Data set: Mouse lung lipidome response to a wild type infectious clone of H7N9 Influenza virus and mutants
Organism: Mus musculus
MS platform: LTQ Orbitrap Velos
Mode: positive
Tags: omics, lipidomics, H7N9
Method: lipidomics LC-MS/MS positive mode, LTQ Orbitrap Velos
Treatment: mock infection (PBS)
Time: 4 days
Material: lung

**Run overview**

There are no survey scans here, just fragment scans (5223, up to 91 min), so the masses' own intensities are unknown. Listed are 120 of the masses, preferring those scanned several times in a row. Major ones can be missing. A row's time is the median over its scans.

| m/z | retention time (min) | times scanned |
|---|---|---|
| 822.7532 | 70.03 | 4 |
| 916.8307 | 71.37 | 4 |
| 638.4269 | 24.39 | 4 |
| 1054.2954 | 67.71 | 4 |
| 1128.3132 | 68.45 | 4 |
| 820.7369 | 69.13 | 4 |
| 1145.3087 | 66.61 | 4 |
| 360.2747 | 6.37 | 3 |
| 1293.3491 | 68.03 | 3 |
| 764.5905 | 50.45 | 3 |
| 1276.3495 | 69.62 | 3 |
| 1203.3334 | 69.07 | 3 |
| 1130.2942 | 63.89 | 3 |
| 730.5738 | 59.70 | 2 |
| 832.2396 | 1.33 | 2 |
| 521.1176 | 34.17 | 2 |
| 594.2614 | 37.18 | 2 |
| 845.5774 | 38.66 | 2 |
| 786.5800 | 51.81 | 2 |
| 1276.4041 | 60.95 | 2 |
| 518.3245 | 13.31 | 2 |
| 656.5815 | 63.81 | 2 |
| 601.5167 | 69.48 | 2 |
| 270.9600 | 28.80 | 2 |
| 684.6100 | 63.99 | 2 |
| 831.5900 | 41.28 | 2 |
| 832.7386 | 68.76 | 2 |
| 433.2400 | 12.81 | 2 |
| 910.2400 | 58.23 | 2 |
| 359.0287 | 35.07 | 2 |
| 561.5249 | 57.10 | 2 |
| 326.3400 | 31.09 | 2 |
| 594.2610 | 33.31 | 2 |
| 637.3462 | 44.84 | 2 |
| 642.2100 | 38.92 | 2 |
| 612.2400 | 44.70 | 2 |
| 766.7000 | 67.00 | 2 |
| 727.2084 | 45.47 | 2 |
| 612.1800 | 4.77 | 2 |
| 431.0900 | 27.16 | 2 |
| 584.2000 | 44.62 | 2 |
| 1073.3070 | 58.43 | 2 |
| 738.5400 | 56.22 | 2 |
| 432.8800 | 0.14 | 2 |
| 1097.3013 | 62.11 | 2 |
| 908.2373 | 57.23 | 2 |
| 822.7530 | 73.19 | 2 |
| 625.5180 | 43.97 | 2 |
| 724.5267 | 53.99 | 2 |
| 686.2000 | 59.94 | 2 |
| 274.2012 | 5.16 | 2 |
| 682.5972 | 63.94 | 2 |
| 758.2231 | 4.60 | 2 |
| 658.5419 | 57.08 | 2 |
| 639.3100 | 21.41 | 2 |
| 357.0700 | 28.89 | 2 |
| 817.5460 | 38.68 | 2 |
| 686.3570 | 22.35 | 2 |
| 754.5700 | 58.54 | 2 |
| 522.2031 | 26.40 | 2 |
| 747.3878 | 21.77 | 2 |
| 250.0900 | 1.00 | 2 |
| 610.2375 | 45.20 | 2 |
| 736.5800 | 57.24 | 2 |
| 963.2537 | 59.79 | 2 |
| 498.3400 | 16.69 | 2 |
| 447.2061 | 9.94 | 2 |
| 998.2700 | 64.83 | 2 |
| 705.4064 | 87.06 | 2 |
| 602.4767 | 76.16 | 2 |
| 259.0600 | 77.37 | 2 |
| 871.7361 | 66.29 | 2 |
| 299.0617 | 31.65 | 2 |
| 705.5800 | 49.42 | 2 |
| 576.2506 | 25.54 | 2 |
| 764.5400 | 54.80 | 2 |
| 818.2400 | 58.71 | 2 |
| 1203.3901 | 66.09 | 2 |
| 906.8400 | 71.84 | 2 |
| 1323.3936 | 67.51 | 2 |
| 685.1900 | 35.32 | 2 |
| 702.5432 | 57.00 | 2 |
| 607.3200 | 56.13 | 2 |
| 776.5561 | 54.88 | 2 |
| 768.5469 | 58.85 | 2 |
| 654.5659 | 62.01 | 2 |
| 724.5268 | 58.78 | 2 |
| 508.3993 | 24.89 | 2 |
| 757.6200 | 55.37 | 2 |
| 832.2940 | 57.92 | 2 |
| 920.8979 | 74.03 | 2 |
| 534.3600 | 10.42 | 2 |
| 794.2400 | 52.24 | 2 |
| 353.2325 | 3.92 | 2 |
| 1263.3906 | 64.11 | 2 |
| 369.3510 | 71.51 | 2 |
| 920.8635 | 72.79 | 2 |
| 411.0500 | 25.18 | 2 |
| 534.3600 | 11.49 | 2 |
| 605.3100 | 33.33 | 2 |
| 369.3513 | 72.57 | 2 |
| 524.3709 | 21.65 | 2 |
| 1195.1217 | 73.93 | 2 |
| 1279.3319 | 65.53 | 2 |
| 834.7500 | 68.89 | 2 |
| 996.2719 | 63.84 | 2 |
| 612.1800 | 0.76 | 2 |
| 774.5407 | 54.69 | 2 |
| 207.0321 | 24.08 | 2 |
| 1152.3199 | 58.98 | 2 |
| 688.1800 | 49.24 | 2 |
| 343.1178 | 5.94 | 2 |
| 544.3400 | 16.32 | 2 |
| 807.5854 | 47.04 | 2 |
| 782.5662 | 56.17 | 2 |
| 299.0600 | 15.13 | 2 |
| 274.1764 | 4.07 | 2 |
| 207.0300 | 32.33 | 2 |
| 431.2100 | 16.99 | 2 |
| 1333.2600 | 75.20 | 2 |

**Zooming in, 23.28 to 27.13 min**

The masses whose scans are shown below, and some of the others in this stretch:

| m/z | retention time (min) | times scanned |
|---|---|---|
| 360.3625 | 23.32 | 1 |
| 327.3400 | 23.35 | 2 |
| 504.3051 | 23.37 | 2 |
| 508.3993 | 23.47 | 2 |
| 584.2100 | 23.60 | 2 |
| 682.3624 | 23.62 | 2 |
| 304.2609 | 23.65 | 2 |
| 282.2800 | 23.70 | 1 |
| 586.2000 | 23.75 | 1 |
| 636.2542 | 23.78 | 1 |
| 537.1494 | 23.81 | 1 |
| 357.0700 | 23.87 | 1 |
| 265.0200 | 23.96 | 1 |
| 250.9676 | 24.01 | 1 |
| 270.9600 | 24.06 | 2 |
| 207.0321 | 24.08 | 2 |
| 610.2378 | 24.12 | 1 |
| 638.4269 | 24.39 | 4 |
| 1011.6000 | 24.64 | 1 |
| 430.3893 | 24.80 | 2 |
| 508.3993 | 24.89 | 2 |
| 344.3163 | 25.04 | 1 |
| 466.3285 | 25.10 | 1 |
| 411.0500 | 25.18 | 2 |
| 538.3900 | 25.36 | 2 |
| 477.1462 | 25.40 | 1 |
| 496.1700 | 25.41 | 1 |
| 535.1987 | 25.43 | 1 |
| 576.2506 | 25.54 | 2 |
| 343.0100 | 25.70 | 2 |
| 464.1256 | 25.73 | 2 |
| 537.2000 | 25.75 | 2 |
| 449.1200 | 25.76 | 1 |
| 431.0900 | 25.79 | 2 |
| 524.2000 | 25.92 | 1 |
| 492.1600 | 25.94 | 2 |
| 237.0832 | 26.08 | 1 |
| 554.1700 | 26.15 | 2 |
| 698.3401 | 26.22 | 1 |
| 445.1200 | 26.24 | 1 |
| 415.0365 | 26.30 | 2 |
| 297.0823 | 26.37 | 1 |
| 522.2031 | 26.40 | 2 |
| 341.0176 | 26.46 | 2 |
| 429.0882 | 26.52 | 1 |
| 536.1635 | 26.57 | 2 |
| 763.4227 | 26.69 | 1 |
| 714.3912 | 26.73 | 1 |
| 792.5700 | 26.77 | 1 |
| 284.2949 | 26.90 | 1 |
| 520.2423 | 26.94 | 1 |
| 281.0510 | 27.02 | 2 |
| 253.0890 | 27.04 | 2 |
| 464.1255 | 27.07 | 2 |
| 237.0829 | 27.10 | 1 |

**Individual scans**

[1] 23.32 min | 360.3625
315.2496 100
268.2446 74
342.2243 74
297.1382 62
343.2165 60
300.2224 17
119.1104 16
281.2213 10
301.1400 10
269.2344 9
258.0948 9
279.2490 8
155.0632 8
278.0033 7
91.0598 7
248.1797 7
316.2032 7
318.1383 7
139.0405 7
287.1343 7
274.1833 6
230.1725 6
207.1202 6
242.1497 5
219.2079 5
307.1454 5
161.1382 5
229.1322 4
Composition C25H46N+; not identified further. A better scan would help confirm this.

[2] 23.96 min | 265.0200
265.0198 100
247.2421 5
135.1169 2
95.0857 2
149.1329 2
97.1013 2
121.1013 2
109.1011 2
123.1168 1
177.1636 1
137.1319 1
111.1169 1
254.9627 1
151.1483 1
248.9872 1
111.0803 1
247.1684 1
Unknown.

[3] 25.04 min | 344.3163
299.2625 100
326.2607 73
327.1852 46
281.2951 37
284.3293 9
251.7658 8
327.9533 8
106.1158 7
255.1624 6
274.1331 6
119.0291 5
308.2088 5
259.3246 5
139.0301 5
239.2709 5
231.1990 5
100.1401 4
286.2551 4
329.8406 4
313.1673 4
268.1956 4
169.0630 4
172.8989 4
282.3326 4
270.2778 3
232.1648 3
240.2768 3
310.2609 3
Tentative composition C20H42NO3+. Some main peaks are unassigned, so the spectrum may be mixed.

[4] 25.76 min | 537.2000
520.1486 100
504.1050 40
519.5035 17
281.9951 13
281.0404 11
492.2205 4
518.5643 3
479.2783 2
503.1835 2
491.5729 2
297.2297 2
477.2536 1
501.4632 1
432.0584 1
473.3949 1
Likely siloxane background ion. A better scan would help confirm this. (p = 0.93)

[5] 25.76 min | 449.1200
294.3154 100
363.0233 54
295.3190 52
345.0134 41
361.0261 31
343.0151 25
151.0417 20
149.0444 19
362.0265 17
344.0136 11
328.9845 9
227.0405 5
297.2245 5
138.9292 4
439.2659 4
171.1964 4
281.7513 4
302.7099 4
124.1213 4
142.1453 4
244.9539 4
Likely metal adduct ion. (p = 0.57)

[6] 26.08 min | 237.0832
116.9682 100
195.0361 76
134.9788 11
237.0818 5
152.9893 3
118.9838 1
Likely inorganic or metal-containing ion. (p = 0.93)

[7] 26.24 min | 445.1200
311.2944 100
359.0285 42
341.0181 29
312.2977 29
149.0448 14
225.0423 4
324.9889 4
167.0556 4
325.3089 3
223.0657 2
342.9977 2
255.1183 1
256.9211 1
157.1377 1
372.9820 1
Likely siloxane background ion. (p = 0.95)

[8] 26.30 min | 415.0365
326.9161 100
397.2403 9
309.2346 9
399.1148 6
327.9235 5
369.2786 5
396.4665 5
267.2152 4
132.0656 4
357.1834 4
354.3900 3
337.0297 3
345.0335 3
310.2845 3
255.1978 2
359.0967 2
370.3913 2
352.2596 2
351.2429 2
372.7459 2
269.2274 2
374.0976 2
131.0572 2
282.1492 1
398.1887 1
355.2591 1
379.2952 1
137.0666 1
Likely inorganic or metal-containing ion. A better scan would help confirm this. (p = 0.78)

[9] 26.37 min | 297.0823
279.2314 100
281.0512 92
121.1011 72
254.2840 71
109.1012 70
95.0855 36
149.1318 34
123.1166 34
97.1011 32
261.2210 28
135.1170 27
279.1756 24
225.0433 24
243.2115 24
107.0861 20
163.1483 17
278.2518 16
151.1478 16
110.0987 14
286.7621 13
Low-mass fragments fit 95.0855 C7H11+.

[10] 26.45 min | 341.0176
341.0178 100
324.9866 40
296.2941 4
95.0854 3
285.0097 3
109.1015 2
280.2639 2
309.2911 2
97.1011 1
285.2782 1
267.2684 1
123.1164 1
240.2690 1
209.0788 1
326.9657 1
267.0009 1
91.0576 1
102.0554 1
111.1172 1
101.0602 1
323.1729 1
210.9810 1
Low-mass fragments fit 109.1015 C8H13+, 95.0854 C7H11+.

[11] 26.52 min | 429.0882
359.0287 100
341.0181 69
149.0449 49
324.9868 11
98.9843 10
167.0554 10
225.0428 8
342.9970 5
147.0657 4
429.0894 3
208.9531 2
Likely siloxane background ion. (p = 0.95)

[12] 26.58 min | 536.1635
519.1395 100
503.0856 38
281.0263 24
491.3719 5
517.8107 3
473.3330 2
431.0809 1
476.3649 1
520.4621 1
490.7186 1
Likely siloxane background ion. A better scan would help confirm this. (p = 0.93)

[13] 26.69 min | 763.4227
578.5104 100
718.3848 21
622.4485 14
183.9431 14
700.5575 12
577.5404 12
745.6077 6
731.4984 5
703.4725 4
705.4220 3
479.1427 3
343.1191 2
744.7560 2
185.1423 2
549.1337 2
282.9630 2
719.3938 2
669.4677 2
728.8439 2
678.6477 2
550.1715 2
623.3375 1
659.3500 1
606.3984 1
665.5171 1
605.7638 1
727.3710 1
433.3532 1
Tentative composition C39H64NaO13+. Some main peaks are unassigned, so the spectrum may be mixed.

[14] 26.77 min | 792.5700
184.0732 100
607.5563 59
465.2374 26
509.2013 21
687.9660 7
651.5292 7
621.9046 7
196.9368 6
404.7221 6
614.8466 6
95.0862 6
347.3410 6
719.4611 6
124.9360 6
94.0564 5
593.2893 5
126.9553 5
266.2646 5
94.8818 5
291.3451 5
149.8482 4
Tentative composition C42H83NO10P+. A better scan would help confirm this. (p = 0.60).
Annotated peaks: 184.0732 C5H15NO4P+ | 95.0862 C7H11+

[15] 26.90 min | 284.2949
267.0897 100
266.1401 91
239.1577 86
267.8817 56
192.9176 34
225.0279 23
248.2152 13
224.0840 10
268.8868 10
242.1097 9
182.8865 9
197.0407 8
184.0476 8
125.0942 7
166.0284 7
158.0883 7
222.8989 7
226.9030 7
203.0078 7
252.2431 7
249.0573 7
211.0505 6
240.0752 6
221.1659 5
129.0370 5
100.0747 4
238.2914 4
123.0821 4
Tentative composition C18H38NO+. Some main peaks are unassigned, so the spectrum may be mixed.

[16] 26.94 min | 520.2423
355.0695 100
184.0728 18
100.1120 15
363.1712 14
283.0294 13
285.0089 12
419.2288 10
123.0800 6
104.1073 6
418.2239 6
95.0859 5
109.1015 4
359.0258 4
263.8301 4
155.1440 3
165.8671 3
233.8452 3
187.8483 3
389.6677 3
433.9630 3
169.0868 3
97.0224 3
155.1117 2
Likely siloxane background ion. (p = 0.95)

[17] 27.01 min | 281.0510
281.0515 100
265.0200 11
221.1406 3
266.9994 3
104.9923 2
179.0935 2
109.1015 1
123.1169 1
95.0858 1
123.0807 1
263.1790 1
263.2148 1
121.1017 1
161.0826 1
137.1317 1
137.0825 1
No confident match or formula.

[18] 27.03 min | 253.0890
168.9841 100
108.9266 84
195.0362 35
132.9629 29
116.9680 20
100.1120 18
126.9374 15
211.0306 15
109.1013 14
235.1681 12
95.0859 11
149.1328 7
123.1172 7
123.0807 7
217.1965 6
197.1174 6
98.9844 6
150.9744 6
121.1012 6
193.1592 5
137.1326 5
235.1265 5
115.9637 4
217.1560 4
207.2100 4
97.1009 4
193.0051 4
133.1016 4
Low-mass fragments fit 149.1328 C11H17+, 123.1172 C9H15+, 123.0807 C8H11O+, 121.1012 C9H13+, 109.1013 C8H13+, 95.0859 C7H11+.

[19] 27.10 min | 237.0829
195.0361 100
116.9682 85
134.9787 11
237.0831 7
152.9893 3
Likely inorganic or metal-containing ion. (p = 0.93)

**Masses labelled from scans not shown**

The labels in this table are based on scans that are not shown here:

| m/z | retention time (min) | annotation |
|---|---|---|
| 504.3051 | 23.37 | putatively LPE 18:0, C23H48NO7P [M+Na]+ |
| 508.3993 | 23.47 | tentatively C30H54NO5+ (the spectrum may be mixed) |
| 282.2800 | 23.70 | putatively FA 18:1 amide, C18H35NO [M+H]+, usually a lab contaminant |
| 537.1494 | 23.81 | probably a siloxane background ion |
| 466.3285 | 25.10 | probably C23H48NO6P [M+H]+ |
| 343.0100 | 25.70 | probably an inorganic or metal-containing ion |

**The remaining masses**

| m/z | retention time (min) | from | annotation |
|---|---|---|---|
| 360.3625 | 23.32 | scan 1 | probably C25H46N+ |
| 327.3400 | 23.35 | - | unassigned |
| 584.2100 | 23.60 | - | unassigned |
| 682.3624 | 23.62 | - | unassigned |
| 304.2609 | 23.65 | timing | probably [M+Na]+ of the molecule that gives 282.2800 (putatively FA 18:1 amide), usually a lab contaminant |
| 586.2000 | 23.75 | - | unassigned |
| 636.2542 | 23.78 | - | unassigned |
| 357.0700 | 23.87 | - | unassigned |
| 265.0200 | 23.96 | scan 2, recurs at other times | unassigned (perhaps background, or a peak's tail) |
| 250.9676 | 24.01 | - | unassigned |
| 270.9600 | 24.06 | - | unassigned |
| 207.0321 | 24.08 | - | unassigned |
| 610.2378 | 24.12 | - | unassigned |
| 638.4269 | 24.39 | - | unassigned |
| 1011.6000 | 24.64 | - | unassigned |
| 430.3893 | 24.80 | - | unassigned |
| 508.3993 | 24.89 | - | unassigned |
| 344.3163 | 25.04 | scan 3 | tentatively C20H42NO3+ (the spectrum may be mixed) |
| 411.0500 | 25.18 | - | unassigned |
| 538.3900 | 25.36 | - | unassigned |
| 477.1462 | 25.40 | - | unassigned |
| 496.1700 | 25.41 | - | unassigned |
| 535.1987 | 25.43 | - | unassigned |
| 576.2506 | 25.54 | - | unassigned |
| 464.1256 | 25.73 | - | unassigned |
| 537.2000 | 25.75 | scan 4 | probably a siloxane background ion |
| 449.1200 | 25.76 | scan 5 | probably a metal adduct ion |
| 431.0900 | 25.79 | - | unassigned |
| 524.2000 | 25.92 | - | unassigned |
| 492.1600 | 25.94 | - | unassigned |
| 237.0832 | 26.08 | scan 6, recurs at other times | probably an inorganic or metal-containing ion (perhaps background, or a peak's tail) |
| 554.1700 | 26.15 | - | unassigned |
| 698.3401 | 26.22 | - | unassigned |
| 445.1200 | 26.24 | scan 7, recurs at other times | probably a siloxane background ion (perhaps background, or a peak's tail) |
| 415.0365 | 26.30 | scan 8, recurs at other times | probably an inorganic or metal-containing ion (perhaps background, or a peak's tail) |
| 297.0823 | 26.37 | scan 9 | unassigned |
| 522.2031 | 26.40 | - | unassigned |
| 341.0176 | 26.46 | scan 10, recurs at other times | unassigned (perhaps background, or a peak's tail) |
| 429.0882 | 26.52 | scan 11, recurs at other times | probably a siloxane background ion (perhaps background, or a peak's tail) |
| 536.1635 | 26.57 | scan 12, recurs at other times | probably a siloxane background ion (perhaps background, or a peak's tail) |
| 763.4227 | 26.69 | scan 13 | tentatively C39H64NaO13+ (the spectrum may be mixed) |
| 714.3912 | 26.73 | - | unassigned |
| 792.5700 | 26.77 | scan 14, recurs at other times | tentatively C42H83NO10P+ (perhaps background, or a peak's tail) |
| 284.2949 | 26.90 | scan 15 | tentatively C18H38NO+ (the spectrum may be mixed) |
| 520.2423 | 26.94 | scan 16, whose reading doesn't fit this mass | unassigned |
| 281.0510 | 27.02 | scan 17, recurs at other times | unassigned (perhaps background, or a peak's tail) |
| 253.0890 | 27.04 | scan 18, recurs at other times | unassigned (perhaps background, or a peak's tail) |
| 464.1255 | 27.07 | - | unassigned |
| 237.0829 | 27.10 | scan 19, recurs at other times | probably an inorganic or metal-containing ion (perhaps background, or a peak's tail) |

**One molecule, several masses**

- At 23.70 min, 2 masses probably come from one molecule, putatively FA 18:1 amide (C18H35NO), usually a lab contaminant: 282.2800 [M+H]+ and 304.2609 [M+Na]+.